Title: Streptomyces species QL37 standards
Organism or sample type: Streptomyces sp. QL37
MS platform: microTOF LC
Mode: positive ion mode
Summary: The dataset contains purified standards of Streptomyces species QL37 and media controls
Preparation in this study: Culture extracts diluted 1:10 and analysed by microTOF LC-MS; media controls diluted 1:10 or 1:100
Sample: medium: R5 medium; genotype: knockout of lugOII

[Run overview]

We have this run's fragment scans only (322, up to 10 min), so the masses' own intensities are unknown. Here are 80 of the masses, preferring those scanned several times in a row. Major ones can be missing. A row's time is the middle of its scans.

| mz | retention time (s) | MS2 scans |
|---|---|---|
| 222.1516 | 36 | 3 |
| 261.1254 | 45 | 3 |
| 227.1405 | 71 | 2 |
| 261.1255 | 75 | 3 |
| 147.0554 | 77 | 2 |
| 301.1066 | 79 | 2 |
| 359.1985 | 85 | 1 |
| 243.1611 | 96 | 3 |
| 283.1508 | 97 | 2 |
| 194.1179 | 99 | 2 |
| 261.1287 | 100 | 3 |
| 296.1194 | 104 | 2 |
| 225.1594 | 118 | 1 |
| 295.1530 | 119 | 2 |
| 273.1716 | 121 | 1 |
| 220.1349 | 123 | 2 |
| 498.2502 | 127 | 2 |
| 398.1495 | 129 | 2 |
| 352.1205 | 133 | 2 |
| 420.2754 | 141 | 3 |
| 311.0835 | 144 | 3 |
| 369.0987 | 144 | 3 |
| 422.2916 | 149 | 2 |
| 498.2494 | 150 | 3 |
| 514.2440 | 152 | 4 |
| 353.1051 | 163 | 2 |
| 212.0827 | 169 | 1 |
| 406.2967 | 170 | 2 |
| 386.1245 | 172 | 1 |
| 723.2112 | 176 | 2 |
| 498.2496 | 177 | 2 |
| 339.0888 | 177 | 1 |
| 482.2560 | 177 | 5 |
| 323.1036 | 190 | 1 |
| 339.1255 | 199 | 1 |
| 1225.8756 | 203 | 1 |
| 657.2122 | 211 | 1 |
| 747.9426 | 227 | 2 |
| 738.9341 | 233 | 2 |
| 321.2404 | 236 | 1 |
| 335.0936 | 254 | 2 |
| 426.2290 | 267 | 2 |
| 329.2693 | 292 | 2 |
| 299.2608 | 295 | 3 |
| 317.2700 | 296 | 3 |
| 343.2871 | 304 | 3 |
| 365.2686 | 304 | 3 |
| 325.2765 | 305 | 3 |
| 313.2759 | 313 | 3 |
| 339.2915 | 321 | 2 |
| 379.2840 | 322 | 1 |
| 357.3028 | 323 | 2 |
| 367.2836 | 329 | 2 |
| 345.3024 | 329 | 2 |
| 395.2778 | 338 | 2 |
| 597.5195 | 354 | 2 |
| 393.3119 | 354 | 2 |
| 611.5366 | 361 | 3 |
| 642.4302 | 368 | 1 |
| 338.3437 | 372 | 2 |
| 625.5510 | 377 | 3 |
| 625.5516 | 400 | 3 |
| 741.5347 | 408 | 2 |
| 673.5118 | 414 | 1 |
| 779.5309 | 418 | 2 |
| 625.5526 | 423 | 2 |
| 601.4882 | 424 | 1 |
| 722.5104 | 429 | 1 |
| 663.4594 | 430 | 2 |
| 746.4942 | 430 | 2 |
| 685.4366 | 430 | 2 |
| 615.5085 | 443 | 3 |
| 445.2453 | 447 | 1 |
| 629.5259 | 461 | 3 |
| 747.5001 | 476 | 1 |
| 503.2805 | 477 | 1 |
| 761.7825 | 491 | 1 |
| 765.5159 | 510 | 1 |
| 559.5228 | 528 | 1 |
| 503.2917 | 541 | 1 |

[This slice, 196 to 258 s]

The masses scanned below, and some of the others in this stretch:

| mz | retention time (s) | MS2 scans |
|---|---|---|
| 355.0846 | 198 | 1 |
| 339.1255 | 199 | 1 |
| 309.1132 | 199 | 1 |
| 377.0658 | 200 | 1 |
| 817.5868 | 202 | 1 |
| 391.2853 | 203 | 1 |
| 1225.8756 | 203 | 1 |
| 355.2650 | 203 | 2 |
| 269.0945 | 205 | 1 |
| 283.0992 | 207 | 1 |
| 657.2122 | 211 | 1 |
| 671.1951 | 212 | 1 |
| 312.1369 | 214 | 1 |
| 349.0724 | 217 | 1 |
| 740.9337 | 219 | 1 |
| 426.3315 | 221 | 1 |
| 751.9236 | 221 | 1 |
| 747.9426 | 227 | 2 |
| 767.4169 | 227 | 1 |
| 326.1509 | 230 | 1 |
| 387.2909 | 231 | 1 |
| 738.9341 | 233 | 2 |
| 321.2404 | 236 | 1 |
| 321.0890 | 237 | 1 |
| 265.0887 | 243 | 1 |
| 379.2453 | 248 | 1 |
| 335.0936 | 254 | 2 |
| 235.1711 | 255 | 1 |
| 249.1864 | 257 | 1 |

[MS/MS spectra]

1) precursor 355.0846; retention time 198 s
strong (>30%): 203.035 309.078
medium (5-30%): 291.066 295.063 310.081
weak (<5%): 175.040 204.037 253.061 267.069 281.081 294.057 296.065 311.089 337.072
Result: Likely formula C19H14O7 ([M+H]+, ion C19H15O7+).
Peaks:
- 203.035 C11H7O4+
- 291.066 C18H11O4+ loss of CH2O2 + H2O
- 295.063 C17H11O5+ loss of C2H4O2
- 309.078 C18H13O5+ loss of CH2O2

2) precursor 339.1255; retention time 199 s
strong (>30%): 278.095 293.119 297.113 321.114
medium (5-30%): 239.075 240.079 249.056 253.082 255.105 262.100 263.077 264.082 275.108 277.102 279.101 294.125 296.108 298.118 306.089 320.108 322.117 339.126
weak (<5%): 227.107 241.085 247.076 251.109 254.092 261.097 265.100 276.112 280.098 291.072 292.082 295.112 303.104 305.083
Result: Likely formula C20H18O5 ([M+H]+, ion C20H19O5+).
Peaks:
- 249.056 C16H9O3+ loss of C4H10O2
- 275.108 C19H15O2+ loss of CH2O2 + H2O
- 279.101 C18H15O3+ loss of C2H4O2
- 293.119 C19H17O3+ loss of CH2O2
- 297.113 C18H17O4+ loss of C2H2O
- 303.104 C20H15O3+ loss of 2 H2O
- 321.114 C20H17O4+ loss of H2O
- 339.126 C20H19O5+ precursor

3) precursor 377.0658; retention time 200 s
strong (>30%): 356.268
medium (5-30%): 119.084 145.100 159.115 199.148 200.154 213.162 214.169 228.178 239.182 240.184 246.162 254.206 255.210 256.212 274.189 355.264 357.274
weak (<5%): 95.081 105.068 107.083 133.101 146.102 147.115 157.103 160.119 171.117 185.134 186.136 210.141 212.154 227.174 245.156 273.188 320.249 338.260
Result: Appears at about the same time as scan 1, and the two masses fit one molecule, C19H14O7, as [M+H]+ there and [M+Na]+ here. The ion is then C19H14NaO7+.

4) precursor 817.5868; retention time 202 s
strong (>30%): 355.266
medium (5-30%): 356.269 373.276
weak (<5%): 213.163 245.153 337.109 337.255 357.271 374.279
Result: Composition C48H81O10+; not identified further. Class: Steroids and steroid derivatives.
Peaks:
- 355.266 C24H35O2+
- 373.276 C24H37O3+

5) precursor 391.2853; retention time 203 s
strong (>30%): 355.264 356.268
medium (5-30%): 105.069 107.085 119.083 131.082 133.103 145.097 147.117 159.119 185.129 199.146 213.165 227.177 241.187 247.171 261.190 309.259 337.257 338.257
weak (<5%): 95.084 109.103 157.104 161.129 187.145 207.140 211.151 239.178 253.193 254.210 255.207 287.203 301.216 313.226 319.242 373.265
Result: Composition C24H39O4+; not identified further.
Peaks:
- 105.069 C8H9+
- 107.085 C8H11+
- 109.103 C8H13+
- 147.117 C11H15+
- 199.146 C15H19+
- 213.165 C16H21+
- 227.177 C17H23+
- 247.171 C16H23O2+
- 309.259 C23H33+
- 319.242 C24H31+
- 355.264 C24H35O2+ loss of 2 H2O

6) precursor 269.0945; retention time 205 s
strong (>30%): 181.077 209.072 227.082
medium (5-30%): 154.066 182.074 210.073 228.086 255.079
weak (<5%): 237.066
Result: Likely formula C15H12N2O3 ([M+H]+, ion C15H13N2O3+). Class: Harmala alkaloids.
Ranked candidates for C15H12N2O3 [M+H]+:
- 0.14 COC(=O)c1cc2c([nH]c3ccccc32)c(C(C)=O)n1
- 0.09 COC(=O)c1cc2c([nH]c3ccccc32)c(C=CO)n1 (in silico)
- 0.06 COC(=O)c1nc(C=O)c2[nH]c3ccccc3c2c1C
- 0.71 other
Peaks:
- 154.066 C11H8N+
- 181.077 C12H9N2+ loss of C3H4O3
- 209.072 C13H9N2O+ loss of C2H4O2
- 227.082 C13H11N2O2+ loss of C2H2O

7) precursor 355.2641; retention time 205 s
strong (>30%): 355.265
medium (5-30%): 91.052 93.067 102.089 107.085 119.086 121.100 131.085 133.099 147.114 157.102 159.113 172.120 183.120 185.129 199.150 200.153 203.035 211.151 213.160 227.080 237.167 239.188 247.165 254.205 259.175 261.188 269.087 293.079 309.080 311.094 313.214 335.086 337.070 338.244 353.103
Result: Best ion formula, uncertain: C24H35O2+. Some main peaks are unassigned, so the spectrum may be mixed.

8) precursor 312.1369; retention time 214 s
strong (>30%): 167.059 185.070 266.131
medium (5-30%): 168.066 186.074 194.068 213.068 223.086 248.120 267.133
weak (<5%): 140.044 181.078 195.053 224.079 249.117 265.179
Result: Tentatively CC(C)C(NC(=O)c1cc2c(cn1)[nH]c1ccccc12)C(=O)O (C17H17N3O3, [M+H]+).
Ranked candidates for C17H17N3O3 [M+H]+:
- 0.57 CC(C)C(NC(=O)c1cc2c(cn1)[nH]c1ccccc12)C(=O)O
- 0.05 CC(C)C(NC(=O)c1nccc2c1[nH]c1ccccc12)C(=O)O (in silico)
- 0.38 other
Peaks:
- 167.059 C11H7N2+
- 168.066 C8H10NO3+
- 185.070 C11H9N2O+
- 213.068 C12H9N2O2+ loss of C5H9NO
- 223.086 C14H11N2O+ loss of C3H7NO2
- 224.079 C13H10N3O+ loss of C4H8O2
- 248.120 C16H14N3+ loss of CH2O2 + H2O
- 266.131 C16H16N3O+ loss of CH2O2

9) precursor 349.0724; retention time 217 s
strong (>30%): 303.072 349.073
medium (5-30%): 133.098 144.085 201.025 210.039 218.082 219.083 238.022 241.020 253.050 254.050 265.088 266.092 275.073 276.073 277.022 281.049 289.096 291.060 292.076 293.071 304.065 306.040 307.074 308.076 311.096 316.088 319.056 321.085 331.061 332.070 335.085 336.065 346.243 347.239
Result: Neutral losses: H2O to 331.061. Tentative formulas, best first: C16H15FN2O4P+ 0.32. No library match.

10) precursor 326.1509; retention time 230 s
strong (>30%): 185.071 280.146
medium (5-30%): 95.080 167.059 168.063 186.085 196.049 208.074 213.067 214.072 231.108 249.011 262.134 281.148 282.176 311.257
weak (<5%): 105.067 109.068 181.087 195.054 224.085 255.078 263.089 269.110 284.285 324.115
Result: Likely formula C18H19N3O3 ([M+H]+, ion C18H20N3O3+).
Ranked candidates for C18H19N3O3 [M+H]+:
- 0.51 CC(C)CC(NC(=O)c1cc2c(cn1)[nH]c1ccccc12)C(=O)O
- 0.07 CCC(C)C(NC(=O)c1cc2c(cn1)[nH]c1ccccc12)C(=O)O
- 0.42 other
Peaks:
- 105.067 C3H9N2O2+
- 167.059 C11H7N2+
- 181.087 C10H13O3+
- 185.071 C11H9N2O+
- 186.085 C7H12N3O3+
- 195.054 C12H7N2O+
- 196.049 C11H6N3O+
- 208.074 C14H10NO+
- 255.078 C14H11N2O3+ loss of C4H9N
- 262.134 C17H16N3+ loss of CH2O2 + H2O
- 280.146 C17H18N3O+ loss of CH2O2

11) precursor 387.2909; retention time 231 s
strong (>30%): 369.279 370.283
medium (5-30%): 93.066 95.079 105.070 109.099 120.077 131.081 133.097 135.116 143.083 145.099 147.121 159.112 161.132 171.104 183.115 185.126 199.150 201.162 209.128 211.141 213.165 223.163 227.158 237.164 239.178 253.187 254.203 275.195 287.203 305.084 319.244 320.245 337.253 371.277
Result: Composition C25H39O3+; not identified further. Class: Steroids and steroid derivatives.
Peaks:
- 105.070 C8H9+
- 135.116 C10H15+
- 161.132 C12H17+
- 183.115 C14H15+
- 199.150 C15H19+
- 201.162 C15H21+
- 213.165 C16H21+
- 239.178 C18H23+
- 287.203 C19H27O2+
- 319.244 C24H31+
- 337.253 C24H33O+
- 369.279 C25H37O2+ loss of H2O

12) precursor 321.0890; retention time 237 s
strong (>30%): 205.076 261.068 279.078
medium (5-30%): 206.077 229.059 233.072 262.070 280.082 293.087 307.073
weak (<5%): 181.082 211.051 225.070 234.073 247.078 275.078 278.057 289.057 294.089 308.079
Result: Likely formula C18H12N2O4 ([M+H]+, ion C18H13N2O4+).
Peaks:
- 205.076 C14H9N2+
- 229.059 C12H9N2O3+ loss of C6H4O
- 233.072 C15H9N2O+ loss of C3H4O3
- 261.068 C16H9N2O2+ loss of C2H4O2
- 279.078 C16H11N2O3+ loss of C2H2O
- 307.073 C17H11N2O4+ loss of CH2

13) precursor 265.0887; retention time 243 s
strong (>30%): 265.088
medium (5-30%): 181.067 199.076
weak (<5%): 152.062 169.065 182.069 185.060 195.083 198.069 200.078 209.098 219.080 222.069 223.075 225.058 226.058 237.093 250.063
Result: Probably not a sample metabolite as such: calcium adduct ion, CaC11H17N2O3+.

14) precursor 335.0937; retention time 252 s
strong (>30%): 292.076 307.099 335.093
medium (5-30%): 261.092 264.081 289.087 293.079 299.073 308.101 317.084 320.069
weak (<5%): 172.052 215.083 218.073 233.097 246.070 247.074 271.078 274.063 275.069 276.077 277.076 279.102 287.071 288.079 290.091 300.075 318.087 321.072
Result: Composition C20H15O5+; not identified further.
Peaks:
- 261.092 C18H13O2+ loss of C2H2O3
- 271.078 C19H11O2+ loss of CH2O2 + H2O
- 279.102 C18H15O3+ loss of C2O2
- 289.087 C19H13O3+ loss of CH2O2
- 299.073 C20H11O3+ loss of 2 H2O
- 307.099 C19H15O4+ loss of CO
- 317.084 C20H13O4+ loss of H2O
- 335.093 C20H15O5+ precursor

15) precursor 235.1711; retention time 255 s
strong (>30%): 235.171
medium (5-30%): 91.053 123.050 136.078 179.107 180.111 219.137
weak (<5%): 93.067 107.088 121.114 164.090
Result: Likely formula C15H22O2 ([M+H]+, ion C15H23O2+).
Ranked candidates for C15H22O2 [M+H]+:
- 0.09 heptyl 2-methylbenzoate, CCCCCCCOC(=O)c1ccccc1C
- 0.03 butyl 4-tert-butylbenzoate, CCCCOC(=O)c1ccc(C(C)(C)C)cc1
- 0.88 other
Peaks:
- 91.053 C7H7+
- 179.107 C11H15O2+ loss of C4H8
- 219.137 C14H19O2+ loss of CH4
- 235.171 C15H23O2+ precursor

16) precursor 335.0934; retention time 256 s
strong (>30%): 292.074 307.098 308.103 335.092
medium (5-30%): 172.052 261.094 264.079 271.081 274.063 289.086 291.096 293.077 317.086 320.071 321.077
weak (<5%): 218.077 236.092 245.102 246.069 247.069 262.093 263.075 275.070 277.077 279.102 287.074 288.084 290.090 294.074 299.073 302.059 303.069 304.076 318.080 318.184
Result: Composition C20H15O5+; not identified further.
Peaks:
- 289.086 C19H13O3+ loss of CH2O2
- 299.073 C20H11O3+ loss of 2 H2O
- 307.098 C19H15O4+ loss of CO
- 335.092 C20H15O5+ precursor

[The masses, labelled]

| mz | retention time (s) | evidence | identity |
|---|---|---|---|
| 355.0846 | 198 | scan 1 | probably C19H14O7 [M+H]+ |
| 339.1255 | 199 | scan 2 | probably C20H18O5 [M+H]+ |
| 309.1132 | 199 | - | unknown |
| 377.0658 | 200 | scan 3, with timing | probably [M+Na]+ of the molecule that gives 355.0846 (C19H14O7) |
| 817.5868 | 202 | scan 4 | C48H81O10+ |
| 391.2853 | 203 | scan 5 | C24H39O4+ |
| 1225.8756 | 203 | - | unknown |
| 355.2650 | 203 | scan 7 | tentatively C24H35O2+ (the spectrum may be mixed) |
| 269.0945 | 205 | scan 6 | probably C15H12N2O3 [M+H]+ |
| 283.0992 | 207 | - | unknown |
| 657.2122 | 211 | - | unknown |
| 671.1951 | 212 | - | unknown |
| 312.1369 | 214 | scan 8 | tentatively CC(C)C(NC(=O)c1cc2c(cn1)[nH]c1ccccc12)C(=O)O, C17H17N3O3 [M+H]+ |
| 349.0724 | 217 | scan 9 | unknown |
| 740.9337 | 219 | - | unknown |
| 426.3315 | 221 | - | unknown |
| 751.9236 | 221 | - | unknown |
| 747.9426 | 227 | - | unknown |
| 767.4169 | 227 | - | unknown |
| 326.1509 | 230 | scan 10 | probably C18H19N3O3 [M+H]+ |
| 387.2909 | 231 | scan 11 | C25H39O3+ |
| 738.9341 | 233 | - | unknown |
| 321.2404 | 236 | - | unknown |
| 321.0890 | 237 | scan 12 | probably C18H12N2O4 [M+H]+ |
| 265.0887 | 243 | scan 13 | probably a calcium adduct ion |
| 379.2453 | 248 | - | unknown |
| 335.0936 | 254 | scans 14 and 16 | C20H15O5+ |
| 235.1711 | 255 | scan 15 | probably C15H22O2 [M+H]+ |
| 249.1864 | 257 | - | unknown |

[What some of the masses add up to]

- At 198 s, 2 masses probably come from one molecule, C19H14O7: 355.0846 [M+H]+ and 377.0658 [M+Na]+.